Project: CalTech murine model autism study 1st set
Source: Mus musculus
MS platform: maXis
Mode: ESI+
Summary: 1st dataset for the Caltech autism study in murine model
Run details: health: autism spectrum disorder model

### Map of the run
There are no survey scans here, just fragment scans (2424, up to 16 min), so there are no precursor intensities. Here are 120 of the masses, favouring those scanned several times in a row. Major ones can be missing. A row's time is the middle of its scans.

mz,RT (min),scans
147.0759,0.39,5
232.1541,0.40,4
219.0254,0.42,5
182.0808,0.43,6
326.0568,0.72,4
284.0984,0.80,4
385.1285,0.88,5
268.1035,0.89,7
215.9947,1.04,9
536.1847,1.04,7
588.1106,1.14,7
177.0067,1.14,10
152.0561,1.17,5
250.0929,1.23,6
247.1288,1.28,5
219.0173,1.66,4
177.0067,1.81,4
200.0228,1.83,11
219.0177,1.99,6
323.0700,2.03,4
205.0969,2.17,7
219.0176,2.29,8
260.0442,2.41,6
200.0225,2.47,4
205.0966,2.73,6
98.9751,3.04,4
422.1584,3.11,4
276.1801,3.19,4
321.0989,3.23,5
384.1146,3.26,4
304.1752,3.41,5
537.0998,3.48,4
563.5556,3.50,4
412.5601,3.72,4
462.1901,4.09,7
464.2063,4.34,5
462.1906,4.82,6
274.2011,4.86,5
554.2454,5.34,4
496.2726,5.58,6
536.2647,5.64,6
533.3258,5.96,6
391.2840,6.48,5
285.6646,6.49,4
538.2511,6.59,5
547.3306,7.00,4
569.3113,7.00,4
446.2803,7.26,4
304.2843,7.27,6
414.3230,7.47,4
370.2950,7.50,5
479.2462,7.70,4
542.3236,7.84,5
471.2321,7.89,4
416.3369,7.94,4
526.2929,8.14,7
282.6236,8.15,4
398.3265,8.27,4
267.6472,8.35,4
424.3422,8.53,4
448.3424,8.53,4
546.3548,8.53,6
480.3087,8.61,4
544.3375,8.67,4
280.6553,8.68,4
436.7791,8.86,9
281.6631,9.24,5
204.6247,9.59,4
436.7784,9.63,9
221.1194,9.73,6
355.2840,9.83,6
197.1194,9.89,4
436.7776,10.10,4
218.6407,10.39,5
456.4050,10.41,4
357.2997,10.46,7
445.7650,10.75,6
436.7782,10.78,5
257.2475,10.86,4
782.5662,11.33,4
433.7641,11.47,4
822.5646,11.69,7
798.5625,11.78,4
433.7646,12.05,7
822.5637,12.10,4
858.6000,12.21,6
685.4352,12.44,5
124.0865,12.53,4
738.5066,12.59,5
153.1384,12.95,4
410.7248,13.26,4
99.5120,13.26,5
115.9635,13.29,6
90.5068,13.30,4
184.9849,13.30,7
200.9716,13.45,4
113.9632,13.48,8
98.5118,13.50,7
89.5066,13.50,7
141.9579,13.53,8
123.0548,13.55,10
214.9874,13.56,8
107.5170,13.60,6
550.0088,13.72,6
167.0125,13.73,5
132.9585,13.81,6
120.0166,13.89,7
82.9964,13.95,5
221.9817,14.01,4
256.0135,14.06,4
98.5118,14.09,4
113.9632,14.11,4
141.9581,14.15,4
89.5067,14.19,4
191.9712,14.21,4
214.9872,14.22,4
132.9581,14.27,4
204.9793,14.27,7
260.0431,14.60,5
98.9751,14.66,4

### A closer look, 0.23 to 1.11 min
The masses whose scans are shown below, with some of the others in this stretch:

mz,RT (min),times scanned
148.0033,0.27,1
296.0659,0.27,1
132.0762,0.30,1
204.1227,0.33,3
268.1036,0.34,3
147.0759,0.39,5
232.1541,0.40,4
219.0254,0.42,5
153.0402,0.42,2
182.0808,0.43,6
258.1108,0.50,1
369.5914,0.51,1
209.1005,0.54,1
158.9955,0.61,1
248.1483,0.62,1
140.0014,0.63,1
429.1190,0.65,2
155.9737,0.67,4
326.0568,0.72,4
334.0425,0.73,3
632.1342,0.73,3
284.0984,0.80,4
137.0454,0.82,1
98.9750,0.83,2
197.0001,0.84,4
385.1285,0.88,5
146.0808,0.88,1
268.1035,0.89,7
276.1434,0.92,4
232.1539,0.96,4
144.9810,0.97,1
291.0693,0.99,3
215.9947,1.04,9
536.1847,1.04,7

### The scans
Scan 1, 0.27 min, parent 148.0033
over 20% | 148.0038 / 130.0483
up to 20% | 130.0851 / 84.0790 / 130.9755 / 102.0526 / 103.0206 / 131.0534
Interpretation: Ion formula probably C2H7NNaO3S+. This ion alone may not settle the call.

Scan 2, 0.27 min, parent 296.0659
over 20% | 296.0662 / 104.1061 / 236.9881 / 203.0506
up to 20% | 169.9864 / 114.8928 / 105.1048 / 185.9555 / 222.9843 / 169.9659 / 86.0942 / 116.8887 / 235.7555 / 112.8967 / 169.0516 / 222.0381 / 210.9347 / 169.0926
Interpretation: Ion formula probably C8H20KNO6P+. A better scan would help confirm this.

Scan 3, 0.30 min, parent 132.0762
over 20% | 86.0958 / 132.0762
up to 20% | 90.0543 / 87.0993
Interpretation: The ion is C4H10N3O2+.

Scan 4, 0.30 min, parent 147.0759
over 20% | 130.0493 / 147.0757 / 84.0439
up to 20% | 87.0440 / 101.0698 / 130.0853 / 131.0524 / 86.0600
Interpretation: [M+H]+ of C5H10N2O3, probably Glutamine, NC(=O)CCC(N)C(=O)O. Confidence 0.87.
Candidates for C5H10N2O3 [M+H]+, with the chance of each: 87% Glutamine, NC(=O)CCC(N)C(=O)O | 13% something else
Fragment ions: 84.0439 = C4H6NO+ loss of CH5NO2 | 87.0440 = C4H7O2+ loss of CH4N2O | 101.0698 = C4H9N2O+ loss of CH2O2 | 130.0493 = C5H8NO3+ loss of NH3 | 147.0757 = C5H11N2O3+ precursor

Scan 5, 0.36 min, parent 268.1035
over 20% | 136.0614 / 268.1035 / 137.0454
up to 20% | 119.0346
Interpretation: [M+H]+ of C10H13N5O4, probably Adenosine, Nc1ncnc2c1ncn2C1OC(CO)C(O)C1O. Confidence 0.84.
Candidates for C10H13N5O4 [M+H]+, with the chance of each: 84% Adenosine, Nc1ncnc2c1ncn2C1OC(CO)C(O)C1O | 16% something else
Fragment ions: 119.0346 = C5H3N4+ loss of C5H11NO4 | 136.0614 = C5H6N5+ protonated adenine | 137.0454 = C5H5N4O+ loss of C5H9NO3 | 268.1035 = C10H14N5O4+ precursor

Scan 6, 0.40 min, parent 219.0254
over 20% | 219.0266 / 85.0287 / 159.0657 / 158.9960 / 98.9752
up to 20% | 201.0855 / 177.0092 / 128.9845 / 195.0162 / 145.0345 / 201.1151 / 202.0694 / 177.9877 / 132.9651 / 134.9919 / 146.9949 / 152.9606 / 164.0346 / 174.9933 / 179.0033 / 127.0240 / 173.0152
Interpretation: Small ions: 85.0287 C4H5O2+.

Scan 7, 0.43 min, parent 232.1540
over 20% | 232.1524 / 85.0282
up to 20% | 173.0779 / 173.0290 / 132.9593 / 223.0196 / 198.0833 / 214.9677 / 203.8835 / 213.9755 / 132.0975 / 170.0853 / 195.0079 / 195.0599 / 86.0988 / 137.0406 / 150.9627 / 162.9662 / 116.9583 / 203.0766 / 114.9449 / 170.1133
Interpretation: Ion formula probably C11H22NO4+. Confidence 0.86.
Fragment ions: 85.0282 = C4H5O2+ loss of C7H17NO2 | 232.1524 = C11H22NO4+ precursor

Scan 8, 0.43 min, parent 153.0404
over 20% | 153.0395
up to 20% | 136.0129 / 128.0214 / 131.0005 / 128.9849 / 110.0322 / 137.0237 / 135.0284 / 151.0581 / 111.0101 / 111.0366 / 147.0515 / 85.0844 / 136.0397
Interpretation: C5H5N4O2+; most likely C5H4N4O2 as [M+H]+. No structure assigned.

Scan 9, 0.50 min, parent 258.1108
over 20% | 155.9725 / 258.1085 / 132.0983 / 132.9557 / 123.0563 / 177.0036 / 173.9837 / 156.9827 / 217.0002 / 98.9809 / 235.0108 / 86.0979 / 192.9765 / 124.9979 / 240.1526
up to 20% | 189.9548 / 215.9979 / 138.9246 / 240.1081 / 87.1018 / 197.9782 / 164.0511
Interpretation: Ion formula probably C8H21NO6P+. A better scan would help confirm this. Some main peaks are unassigned, so the spectrum may be mixed.

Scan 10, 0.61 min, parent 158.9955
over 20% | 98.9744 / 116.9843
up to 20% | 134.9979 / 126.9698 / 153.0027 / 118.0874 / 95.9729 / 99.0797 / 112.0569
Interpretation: Likely inorganic or metal-containing ion. Confidence 0.80.

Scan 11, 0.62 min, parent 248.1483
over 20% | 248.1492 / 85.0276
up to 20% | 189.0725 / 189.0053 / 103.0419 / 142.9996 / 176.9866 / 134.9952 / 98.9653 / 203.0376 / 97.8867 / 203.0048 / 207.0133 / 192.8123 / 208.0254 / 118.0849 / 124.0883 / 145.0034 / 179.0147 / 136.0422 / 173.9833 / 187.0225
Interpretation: acylcarnitine; CAR 4:0;O; C11H21NO5; [M+H]+.
Fragment ions: 85.0276 = C4H5O2+ loss of C7H17NO3 | 103.0419 = C7H5N+• | 118.0849 = C5H12NO2+ loss of C6H10O3 | 248.1492 = C11H22NO5+ precursor

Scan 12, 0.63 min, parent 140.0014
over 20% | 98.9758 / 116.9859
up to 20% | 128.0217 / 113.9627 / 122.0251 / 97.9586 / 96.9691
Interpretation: The ion is C2H6NO4S+. A better scan would help confirm this.

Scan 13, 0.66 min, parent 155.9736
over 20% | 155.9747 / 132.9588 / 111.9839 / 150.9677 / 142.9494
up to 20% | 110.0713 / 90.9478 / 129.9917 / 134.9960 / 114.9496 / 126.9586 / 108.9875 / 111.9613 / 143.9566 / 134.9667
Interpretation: Likely inorganic or metal-containing ion. Confidence 0.80.

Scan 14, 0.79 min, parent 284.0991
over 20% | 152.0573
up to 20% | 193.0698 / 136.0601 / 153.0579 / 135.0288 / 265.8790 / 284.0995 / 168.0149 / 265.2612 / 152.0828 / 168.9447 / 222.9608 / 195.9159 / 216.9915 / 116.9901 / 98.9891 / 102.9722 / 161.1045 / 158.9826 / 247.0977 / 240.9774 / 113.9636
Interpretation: C10H14N5O5+; most likely C10H13N5O5 as [M+H]+. No structure assigned. Confidence 0.81. Class: Purine nucleosides.
Fragment ions: 136.0601 = C4H10NO4+ loss of C6H4N4O | 152.0573 = C7H8N2O2+• | 284.0995 = C10H14N5O5+ precursor

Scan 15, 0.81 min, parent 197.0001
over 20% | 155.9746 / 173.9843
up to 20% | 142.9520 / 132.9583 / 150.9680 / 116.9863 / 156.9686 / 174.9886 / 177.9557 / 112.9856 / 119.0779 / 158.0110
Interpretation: Likely inorganic or metal-containing ion. Confidence 0.80.

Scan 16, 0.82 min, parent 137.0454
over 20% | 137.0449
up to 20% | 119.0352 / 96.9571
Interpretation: Tentatively Allopurinol, Oc1ncnc2n[nH]cc12 (C5H4N4O, [M+H]+). A better scan would help confirm this. Confidence 0.53.
Candidates for C5H4N4O [M+H]+, with the chance of each: 53% Allopurinol, Oc1ncnc2n[nH]cc12 | 47% something else
Fragment ions: 119.0352 = C5H3N4+ loss of H2O | 137.0449 = C5H5N4O+ precursor

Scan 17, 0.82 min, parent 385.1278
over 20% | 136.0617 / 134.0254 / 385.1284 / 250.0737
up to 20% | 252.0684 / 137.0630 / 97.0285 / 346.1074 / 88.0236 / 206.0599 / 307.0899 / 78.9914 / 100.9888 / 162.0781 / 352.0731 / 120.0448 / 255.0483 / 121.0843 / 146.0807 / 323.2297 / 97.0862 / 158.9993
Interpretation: Formula C14H20N6O5S, ion [M+H]+. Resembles S-adenosylhomocysteine (Nc1ncnc2c1ncn2C1OC(CSCCC(N)C(=O)O)C(O)C1O) but not peak for peak; possibly an isomer.
Fragment ions: 97.0285 = C5H5O2+ | 136.0617 = C5H6N5+ | 385.1284 = C14H21N6O5S+ precursor

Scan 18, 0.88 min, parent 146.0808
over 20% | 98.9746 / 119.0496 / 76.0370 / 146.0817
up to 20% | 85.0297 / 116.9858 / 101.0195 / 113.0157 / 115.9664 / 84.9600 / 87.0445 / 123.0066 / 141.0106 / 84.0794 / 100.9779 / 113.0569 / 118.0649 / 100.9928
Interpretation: Ion formula probably C6H12NO3+. Some main peaks are unassigned, so the spectrum may be mixed.

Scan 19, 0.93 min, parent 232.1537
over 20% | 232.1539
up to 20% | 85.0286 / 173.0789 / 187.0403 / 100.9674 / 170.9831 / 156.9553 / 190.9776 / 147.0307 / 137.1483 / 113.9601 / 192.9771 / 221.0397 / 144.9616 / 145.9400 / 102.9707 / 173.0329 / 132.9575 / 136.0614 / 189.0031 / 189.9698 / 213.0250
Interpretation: Ion formula probably C11H22NO4+.

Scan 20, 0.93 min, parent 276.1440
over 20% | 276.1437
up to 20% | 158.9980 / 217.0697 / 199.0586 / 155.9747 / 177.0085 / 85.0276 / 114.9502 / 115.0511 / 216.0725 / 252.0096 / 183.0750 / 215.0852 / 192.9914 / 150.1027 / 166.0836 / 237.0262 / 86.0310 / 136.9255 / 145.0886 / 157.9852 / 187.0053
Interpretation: Neutral losses: C3H9N to 217.0697. Small ions: 85.0276 C4H5O2+.

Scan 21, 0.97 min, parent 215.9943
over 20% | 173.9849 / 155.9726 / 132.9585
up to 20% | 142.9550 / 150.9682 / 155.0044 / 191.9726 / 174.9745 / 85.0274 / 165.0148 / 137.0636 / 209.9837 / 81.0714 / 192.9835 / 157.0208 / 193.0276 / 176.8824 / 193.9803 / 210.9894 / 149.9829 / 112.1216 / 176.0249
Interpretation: Likely inorganic or metal-containing ion. Confidence 0.80.

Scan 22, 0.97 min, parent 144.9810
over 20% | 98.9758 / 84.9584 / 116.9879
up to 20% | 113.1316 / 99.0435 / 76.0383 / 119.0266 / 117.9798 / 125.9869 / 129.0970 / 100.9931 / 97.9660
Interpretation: Likely inorganic or metal-containing ion. Confidence 0.80.

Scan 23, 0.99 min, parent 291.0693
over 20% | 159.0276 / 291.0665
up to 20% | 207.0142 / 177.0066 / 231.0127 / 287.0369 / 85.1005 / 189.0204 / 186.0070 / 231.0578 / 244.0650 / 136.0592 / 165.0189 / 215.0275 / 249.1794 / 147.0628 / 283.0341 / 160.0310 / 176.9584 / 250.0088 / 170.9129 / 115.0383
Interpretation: Tentatively Inosine, O=c1nc[nH]c2c1ncn2C1OC(CO)C(O)C1O (C10H12N4O5, [M+Na]+). A better scan would help confirm this. Confidence 0.69.
Candidates for C10H12N4O5 [M+Na]+, with the chance of each: 69% Inosine, O=c1nc[nH]c2c1ncn2C1OC(CO)C(O)C1O | 4% Allopurinol riboside, OCC1OC(n2ncc3c(O)ncnc32)C(O)C1O | 27% something else
Fragment ions: 115.0383 = C5H7O3+ loss of C5H5N4NaO2 | 136.0592 = C4H10NO4+ loss of C6H2N3NaO | 147.0628 = C5H8N4Na+ loss of C5H4O5 | 159.0276 = C5H4N4NaO+ loss of C5H8O4 | 231.0127 = C7H4N4NaO4+ loss of C3H8O | 291.0665 = C10H12N4NaO5+ precursor

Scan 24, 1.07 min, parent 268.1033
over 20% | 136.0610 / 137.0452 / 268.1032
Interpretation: [M+H]+ of C10H13N5O4, probably Adenosine, Nc1ncnc2c1ncn2C1OC(CO)C(O)C1O. Confidence 0.83.
Candidates for C10H13N5O4 [M+H]+, with the chance of each: 83% Adenosine, Nc1ncnc2c1ncn2C1OC(CO)C(O)C1O | 17% something else
Fragment ions: 136.0610 = C5H6N5+ protonated adenine | 137.0452 = C5H5N4O+ loss of C5H9NO3 | 268.1032 = C10H14N5O4+ precursor

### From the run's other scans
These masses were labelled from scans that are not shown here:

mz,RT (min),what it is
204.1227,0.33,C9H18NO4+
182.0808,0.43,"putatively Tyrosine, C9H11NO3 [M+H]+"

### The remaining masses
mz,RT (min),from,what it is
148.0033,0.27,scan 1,tentatively C2H7NNaO3S+
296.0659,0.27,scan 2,tentatively C8H20KNO6P+
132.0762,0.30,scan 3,probably C4H10N3O2+
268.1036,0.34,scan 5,"likely Adenosine, C10H13N5O4 [M+H]+"
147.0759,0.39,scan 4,"likely Glutamine, C5H10N2O3 [M+H]+"
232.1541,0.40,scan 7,tentatively C11H22NO4+
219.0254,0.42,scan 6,unknown
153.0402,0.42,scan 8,probably C5H4N4O2 [M+H]+
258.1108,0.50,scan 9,tentatively C8H21NO6P+ (the spectrum may be mixed)
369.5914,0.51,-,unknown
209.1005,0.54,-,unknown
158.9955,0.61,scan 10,probably an inorganic or metal-containing ion
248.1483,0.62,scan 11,"CAR 4:0;O, C11H21NO5 [M+H]+"
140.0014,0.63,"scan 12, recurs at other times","probably C2H6NO4S+ (perhaps background, or a peak's tail)"
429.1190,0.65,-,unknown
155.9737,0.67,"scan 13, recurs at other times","probably an inorganic or metal-containing ion (perhaps background, or a peak's tail)"
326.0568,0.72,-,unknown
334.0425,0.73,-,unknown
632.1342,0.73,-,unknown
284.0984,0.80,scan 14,probably C10H13N5O5 [M+H]+
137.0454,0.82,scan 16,"tentatively Allopurinol, C5H4N4O [M+H]+"
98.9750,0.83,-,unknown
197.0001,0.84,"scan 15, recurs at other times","probably an inorganic or metal-containing ion (perhaps background, or a peak's tail)"
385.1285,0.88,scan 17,"tentatively S-adenosylhomocysteine or an isomer, C14H20N6O5S [M+H]+"
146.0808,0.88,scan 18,tentatively C6H12NO3+ (the spectrum may be mixed)
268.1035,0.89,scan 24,"likely Adenosine, C10H13N5O4 [M+H]+"
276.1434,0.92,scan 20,unknown
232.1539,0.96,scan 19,tentatively C11H22NO4+
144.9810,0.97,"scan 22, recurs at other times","probably an inorganic or metal-containing ion (perhaps background, or a peak's tail)"
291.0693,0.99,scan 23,"tentatively Inosine, C10H12N4O5 [M+Na]+"
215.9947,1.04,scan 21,probably an inorganic or metal-containing ion
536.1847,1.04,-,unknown